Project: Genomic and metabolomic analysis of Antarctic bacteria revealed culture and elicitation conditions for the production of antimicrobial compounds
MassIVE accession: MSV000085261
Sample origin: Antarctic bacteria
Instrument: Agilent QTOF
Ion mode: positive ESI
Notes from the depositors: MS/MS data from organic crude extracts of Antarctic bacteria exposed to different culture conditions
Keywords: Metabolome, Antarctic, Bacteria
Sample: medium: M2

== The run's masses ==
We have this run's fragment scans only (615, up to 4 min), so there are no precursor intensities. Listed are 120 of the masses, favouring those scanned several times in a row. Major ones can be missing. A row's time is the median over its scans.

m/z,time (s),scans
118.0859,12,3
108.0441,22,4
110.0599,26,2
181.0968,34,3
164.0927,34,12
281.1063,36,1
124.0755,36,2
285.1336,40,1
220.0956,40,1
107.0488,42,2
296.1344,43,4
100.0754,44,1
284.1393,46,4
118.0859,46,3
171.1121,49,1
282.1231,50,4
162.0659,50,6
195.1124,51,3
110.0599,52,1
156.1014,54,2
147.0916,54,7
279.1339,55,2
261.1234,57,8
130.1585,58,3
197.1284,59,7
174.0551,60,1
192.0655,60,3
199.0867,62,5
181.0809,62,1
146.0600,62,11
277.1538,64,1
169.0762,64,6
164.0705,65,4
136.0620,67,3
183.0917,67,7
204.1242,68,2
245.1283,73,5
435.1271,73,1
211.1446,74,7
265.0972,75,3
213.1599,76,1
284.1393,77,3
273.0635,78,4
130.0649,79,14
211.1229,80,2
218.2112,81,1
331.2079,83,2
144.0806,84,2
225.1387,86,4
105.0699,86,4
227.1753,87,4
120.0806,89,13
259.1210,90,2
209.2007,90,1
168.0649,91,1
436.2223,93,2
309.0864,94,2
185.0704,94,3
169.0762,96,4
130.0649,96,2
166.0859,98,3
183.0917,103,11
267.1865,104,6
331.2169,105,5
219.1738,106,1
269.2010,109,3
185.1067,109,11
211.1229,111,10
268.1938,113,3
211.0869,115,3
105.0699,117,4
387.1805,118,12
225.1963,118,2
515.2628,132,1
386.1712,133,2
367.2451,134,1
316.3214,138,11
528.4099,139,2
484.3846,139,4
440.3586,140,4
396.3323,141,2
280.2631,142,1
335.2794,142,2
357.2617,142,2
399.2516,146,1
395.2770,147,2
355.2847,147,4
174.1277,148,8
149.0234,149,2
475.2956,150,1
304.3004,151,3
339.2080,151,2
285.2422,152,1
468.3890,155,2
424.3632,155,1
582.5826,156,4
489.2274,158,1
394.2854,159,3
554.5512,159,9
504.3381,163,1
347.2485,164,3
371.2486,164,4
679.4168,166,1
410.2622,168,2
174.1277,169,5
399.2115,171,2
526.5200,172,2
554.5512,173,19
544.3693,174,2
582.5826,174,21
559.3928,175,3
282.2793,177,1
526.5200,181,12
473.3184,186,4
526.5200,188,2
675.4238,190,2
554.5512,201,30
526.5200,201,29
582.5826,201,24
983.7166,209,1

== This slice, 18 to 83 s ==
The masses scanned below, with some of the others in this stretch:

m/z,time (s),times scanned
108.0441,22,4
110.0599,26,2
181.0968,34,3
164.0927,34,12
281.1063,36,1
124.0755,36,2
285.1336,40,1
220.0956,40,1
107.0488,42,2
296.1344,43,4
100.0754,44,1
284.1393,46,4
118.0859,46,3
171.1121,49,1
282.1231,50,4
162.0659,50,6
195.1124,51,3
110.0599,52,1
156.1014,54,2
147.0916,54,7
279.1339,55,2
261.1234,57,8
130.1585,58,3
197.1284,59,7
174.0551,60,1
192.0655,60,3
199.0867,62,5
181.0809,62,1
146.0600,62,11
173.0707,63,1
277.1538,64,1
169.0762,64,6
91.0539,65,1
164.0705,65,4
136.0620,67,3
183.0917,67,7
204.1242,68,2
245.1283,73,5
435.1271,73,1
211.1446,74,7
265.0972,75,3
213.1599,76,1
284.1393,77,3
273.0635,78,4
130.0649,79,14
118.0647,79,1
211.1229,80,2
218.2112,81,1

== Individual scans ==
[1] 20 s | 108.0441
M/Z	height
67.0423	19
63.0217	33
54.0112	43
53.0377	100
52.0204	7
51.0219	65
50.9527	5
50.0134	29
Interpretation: Composition C6H6NO+; not identified further. Confidence 0.97.
Annotated peaks: 51.0219 C4H3+ (C2H3NO lost); 53.0377 C4H5+ (C2HNO lost); 63.0217 C5H3+ (CH3NO lost)

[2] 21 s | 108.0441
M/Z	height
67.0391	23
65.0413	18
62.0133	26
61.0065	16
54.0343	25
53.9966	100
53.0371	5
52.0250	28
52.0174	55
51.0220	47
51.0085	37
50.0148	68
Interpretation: Composition C6H6NO+; not identified further. Confidence 0.96.
Annotated peaks: 51.0220 C4H3+ (C2H3NO lost); 52.0174 C3H2N+ (C3H4O lost); 53.0371 C4H5+ (C2HNO lost); 53.9966 C2NO+ (C4H6 lost); 54.0343 C3H4N+ (C3H2O lost)

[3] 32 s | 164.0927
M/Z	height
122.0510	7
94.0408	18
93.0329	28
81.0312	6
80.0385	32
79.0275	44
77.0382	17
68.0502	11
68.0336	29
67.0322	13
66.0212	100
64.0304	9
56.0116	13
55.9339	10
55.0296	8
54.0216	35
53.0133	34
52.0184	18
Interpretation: Ion C7H10N5+, likely [M+H]+ of C7H9N5; structure open. Confidence 0.74.
Annotated peaks: 52.0184 C3H2N+ (C4H8N4 lost); 53.0133 C2HN2+ (C5H9N3 lost); 55.0296 C2H3N2+ (C5H7N3 lost); 68.0502 C4H6N+ (C3H4N4 lost); 79.0275 C4H3N2+ (C3H7N3 lost); 94.0408 C4H4N3+ (C3H6N2 lost)
Possible structures for C7H9N5 [M+H]+ (probability): 0.24 6-dimethylaminopurine, CN(C)c1ncnc2nc[nH]c12; 0.76 none of these

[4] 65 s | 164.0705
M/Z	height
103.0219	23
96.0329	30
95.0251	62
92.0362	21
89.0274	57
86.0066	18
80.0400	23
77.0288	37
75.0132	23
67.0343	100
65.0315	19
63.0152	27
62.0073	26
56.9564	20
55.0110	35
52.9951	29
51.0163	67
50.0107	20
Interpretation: Best ion formula, uncertain: C9H10NO2+. This scan alone may not settle the call. Much of the strong signal is not assigned to this ion.

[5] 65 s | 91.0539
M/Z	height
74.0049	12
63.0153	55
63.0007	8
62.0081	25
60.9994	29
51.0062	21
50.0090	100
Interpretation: Best ion formula, uncertain: C7H7+. This scan alone may not settle the call. Much of the strong signal is not assigned to this ion.

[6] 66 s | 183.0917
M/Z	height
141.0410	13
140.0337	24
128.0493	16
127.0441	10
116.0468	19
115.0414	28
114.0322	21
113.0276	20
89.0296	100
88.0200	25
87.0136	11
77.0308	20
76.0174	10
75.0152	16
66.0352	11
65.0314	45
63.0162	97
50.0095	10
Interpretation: Best ion formula, uncertain: C12H11N2+. This scan alone may not settle the call. Much of the strong signal is not assigned to this ion.

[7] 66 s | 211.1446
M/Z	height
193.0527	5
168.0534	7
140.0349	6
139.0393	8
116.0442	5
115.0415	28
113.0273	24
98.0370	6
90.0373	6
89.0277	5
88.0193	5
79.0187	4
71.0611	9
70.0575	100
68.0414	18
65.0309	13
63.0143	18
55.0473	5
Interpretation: Best ion formula, uncertain: C11H19N2O2+. This scan alone may not settle the call. Much of the strong signal is not assigned to this ion.

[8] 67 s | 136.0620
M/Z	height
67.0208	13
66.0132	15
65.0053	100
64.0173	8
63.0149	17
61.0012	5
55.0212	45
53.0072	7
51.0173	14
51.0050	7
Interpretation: Best ion formula, uncertain: C5H6N5+. This scan alone may not settle the call. Much of the strong signal is not assigned to this ion.

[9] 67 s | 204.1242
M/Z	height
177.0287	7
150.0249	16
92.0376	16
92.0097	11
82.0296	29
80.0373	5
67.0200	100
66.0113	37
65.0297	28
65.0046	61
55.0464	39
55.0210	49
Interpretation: Best ion formula, uncertain: C10H14N5+. This scan alone may not settle the call. Much of the strong signal is not assigned to this ion.

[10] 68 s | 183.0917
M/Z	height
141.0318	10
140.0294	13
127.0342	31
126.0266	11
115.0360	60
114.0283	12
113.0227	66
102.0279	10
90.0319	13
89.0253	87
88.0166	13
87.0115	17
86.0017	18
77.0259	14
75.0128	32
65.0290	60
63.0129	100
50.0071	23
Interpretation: Best ion formula, uncertain: C12H11N2+. This scan alone may not settle the call. Much of the strong signal is not assigned to this ion.

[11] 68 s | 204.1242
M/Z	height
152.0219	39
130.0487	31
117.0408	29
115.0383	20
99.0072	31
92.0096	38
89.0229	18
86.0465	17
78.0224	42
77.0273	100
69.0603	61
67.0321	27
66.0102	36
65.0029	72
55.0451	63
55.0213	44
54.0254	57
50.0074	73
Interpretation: Best ion formula, uncertain: C10H14N5+. This scan alone may not settle the call. Much of the strong signal is not assigned to this ion.

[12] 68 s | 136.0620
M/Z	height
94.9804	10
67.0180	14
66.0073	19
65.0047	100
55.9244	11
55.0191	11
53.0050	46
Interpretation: Best ion formula, uncertain: C5H6N5+. This scan alone may not settle the call. Much of the strong signal is not assigned to this ion.

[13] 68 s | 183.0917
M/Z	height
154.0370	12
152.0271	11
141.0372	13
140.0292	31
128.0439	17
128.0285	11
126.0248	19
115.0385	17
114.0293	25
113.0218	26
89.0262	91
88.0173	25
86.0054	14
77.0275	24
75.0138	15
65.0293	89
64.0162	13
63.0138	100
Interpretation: Best ion formula, uncertain: C12H11N2+. This scan alone may not settle the call. Much of the strong signal is not assigned to this ion.

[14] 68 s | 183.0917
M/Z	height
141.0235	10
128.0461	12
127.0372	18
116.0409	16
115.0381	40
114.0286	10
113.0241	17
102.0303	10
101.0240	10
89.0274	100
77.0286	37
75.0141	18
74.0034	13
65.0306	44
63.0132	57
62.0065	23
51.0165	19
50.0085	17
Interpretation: Best ion formula, uncertain: C12H11N2+. This scan alone may not settle the call. Much of the strong signal is not assigned to this ion.

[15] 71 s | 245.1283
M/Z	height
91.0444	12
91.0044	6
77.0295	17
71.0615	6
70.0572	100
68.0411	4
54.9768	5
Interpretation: Best ion formula, uncertain: C14H17N2O2+. This scan alone may not settle the call. Much of the strong signal is not assigned to this ion.

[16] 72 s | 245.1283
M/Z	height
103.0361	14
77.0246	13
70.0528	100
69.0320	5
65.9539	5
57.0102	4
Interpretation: [M+H]+ of C14H16N2O2; a weak lead is cyclo(L-Phe-D-Pro), O=C1NC(Cc2ccccc2)C(=O)N2CCCC12 or something close to it. This scan alone may not settle the call. Confidence 0.66.
Annotated peaks: 69.0320 C4H5O+ (C10H12N2O lost)

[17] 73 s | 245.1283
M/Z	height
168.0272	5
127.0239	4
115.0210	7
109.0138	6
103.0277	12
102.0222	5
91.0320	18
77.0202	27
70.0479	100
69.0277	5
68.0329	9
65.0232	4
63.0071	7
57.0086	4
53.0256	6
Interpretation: Best ion formula, uncertain: C14H17N2O2+. This scan alone may not settle the call. Much of the strong signal is not assigned to this ion.

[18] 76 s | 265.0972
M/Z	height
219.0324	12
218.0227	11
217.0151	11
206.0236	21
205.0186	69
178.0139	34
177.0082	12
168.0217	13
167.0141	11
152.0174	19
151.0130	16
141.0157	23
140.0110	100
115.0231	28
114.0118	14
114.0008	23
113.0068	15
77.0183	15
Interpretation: Best ion formula, uncertain: C16H13N2O2+. This scan alone may not settle the call. Much of the strong signal is not assigned to this ion.

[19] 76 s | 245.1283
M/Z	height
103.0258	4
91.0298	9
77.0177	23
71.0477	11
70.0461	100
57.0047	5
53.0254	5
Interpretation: Best ion formula, uncertain: C14H17N2O2+. This scan alone may not settle the call. Much of the strong signal is not assigned to this ion.

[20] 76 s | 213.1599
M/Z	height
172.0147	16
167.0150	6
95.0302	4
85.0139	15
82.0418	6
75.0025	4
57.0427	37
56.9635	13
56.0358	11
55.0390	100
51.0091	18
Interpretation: Best ion formula, uncertain: C11H21N2O2+. This scan alone may not settle the call. Much of the strong signal is not assigned to this ion.

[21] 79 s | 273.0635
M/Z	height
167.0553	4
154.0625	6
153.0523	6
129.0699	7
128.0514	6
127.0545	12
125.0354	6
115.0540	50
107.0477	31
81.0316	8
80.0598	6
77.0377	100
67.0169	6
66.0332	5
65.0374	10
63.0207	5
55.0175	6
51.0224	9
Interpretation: Fragments with one fitting formula: 127.0545 C10H7+, 115.0540 C9H7+, 55.0175 C3H3O+. No formula scored well. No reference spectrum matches.

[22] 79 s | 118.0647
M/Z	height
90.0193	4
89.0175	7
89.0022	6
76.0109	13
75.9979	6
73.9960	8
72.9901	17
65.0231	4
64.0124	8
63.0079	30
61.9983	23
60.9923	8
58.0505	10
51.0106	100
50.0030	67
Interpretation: Composition C8H8N+; not identified further. This scan alone may not settle the call. Confidence 0.98.
Annotated peaks: 50.0030 C3N+ (C5H8 lost)

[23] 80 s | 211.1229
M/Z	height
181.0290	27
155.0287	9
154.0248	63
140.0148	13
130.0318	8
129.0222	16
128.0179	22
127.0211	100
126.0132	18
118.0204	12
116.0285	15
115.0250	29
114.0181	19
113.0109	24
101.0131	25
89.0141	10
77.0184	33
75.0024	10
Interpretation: Best ion formula, uncertain: C14H15N2+. This scan alone may not settle the call. Much of the strong signal is not assigned to this ion.

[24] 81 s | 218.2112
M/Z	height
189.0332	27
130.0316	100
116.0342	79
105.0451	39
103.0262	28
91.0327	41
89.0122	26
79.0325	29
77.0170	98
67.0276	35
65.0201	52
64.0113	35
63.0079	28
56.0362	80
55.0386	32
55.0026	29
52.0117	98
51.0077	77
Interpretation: Best ion formula, uncertain: C12H28NO2+. This scan alone may not settle the call. Much of the strong signal is not assigned to this ion.

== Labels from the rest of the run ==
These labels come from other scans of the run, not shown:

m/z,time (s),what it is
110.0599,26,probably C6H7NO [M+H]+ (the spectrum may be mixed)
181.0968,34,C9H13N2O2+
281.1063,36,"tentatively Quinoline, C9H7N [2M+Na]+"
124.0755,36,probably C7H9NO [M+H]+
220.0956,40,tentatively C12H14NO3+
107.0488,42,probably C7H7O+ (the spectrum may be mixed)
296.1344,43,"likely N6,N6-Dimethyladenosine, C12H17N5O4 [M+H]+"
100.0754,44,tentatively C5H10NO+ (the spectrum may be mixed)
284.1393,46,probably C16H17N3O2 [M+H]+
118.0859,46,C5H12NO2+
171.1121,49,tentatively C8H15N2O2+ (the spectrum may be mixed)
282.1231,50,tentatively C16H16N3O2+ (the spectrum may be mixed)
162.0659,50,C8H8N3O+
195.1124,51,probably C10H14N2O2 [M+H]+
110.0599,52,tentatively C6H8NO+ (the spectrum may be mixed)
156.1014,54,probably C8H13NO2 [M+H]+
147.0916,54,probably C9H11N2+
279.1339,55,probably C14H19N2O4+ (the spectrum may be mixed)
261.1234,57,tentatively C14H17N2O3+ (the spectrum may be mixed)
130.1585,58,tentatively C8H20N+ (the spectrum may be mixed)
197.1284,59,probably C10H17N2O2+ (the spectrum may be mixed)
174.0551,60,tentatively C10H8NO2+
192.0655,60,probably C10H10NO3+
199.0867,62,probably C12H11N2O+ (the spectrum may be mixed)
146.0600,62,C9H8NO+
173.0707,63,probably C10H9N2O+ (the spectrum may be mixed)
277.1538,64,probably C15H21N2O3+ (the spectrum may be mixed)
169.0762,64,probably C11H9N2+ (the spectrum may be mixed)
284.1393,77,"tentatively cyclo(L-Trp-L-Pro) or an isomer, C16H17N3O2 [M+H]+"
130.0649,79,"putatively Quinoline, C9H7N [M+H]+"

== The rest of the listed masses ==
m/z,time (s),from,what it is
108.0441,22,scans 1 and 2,C6H6NO+
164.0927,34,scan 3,probably C7H9N5 [M+H]+
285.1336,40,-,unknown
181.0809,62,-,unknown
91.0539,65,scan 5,tentatively C7H7+ (the spectrum may be mixed)
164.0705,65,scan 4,tentatively C9H10NO2+ (the spectrum may be mixed)
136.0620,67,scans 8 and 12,tentatively C5H6N5+ (the spectrum may be mixed)
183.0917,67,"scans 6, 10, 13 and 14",tentatively C12H11N2+ (the spectrum may be mixed)
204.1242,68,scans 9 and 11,tentatively C10H14N5+ (the spectrum may be mixed)
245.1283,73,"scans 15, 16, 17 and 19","tentatively cyclo(L-Phe-D-Pro) or an isomer, C14H16N2O2 [M+H]+"
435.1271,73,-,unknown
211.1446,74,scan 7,tentatively C11H19N2O2+ (the spectrum may be mixed)
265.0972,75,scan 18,tentatively C16H13N2O2+ (the spectrum may be mixed)
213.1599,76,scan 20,tentatively C11H21N2O2+ (the spectrum may be mixed)
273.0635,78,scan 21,unknown
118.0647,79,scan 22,probably C8H8N+
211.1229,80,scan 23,tentatively C14H15N2+ (the spectrum may be mixed)
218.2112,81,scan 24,tentatively C12H28NO2+ (the spectrum may be mixed)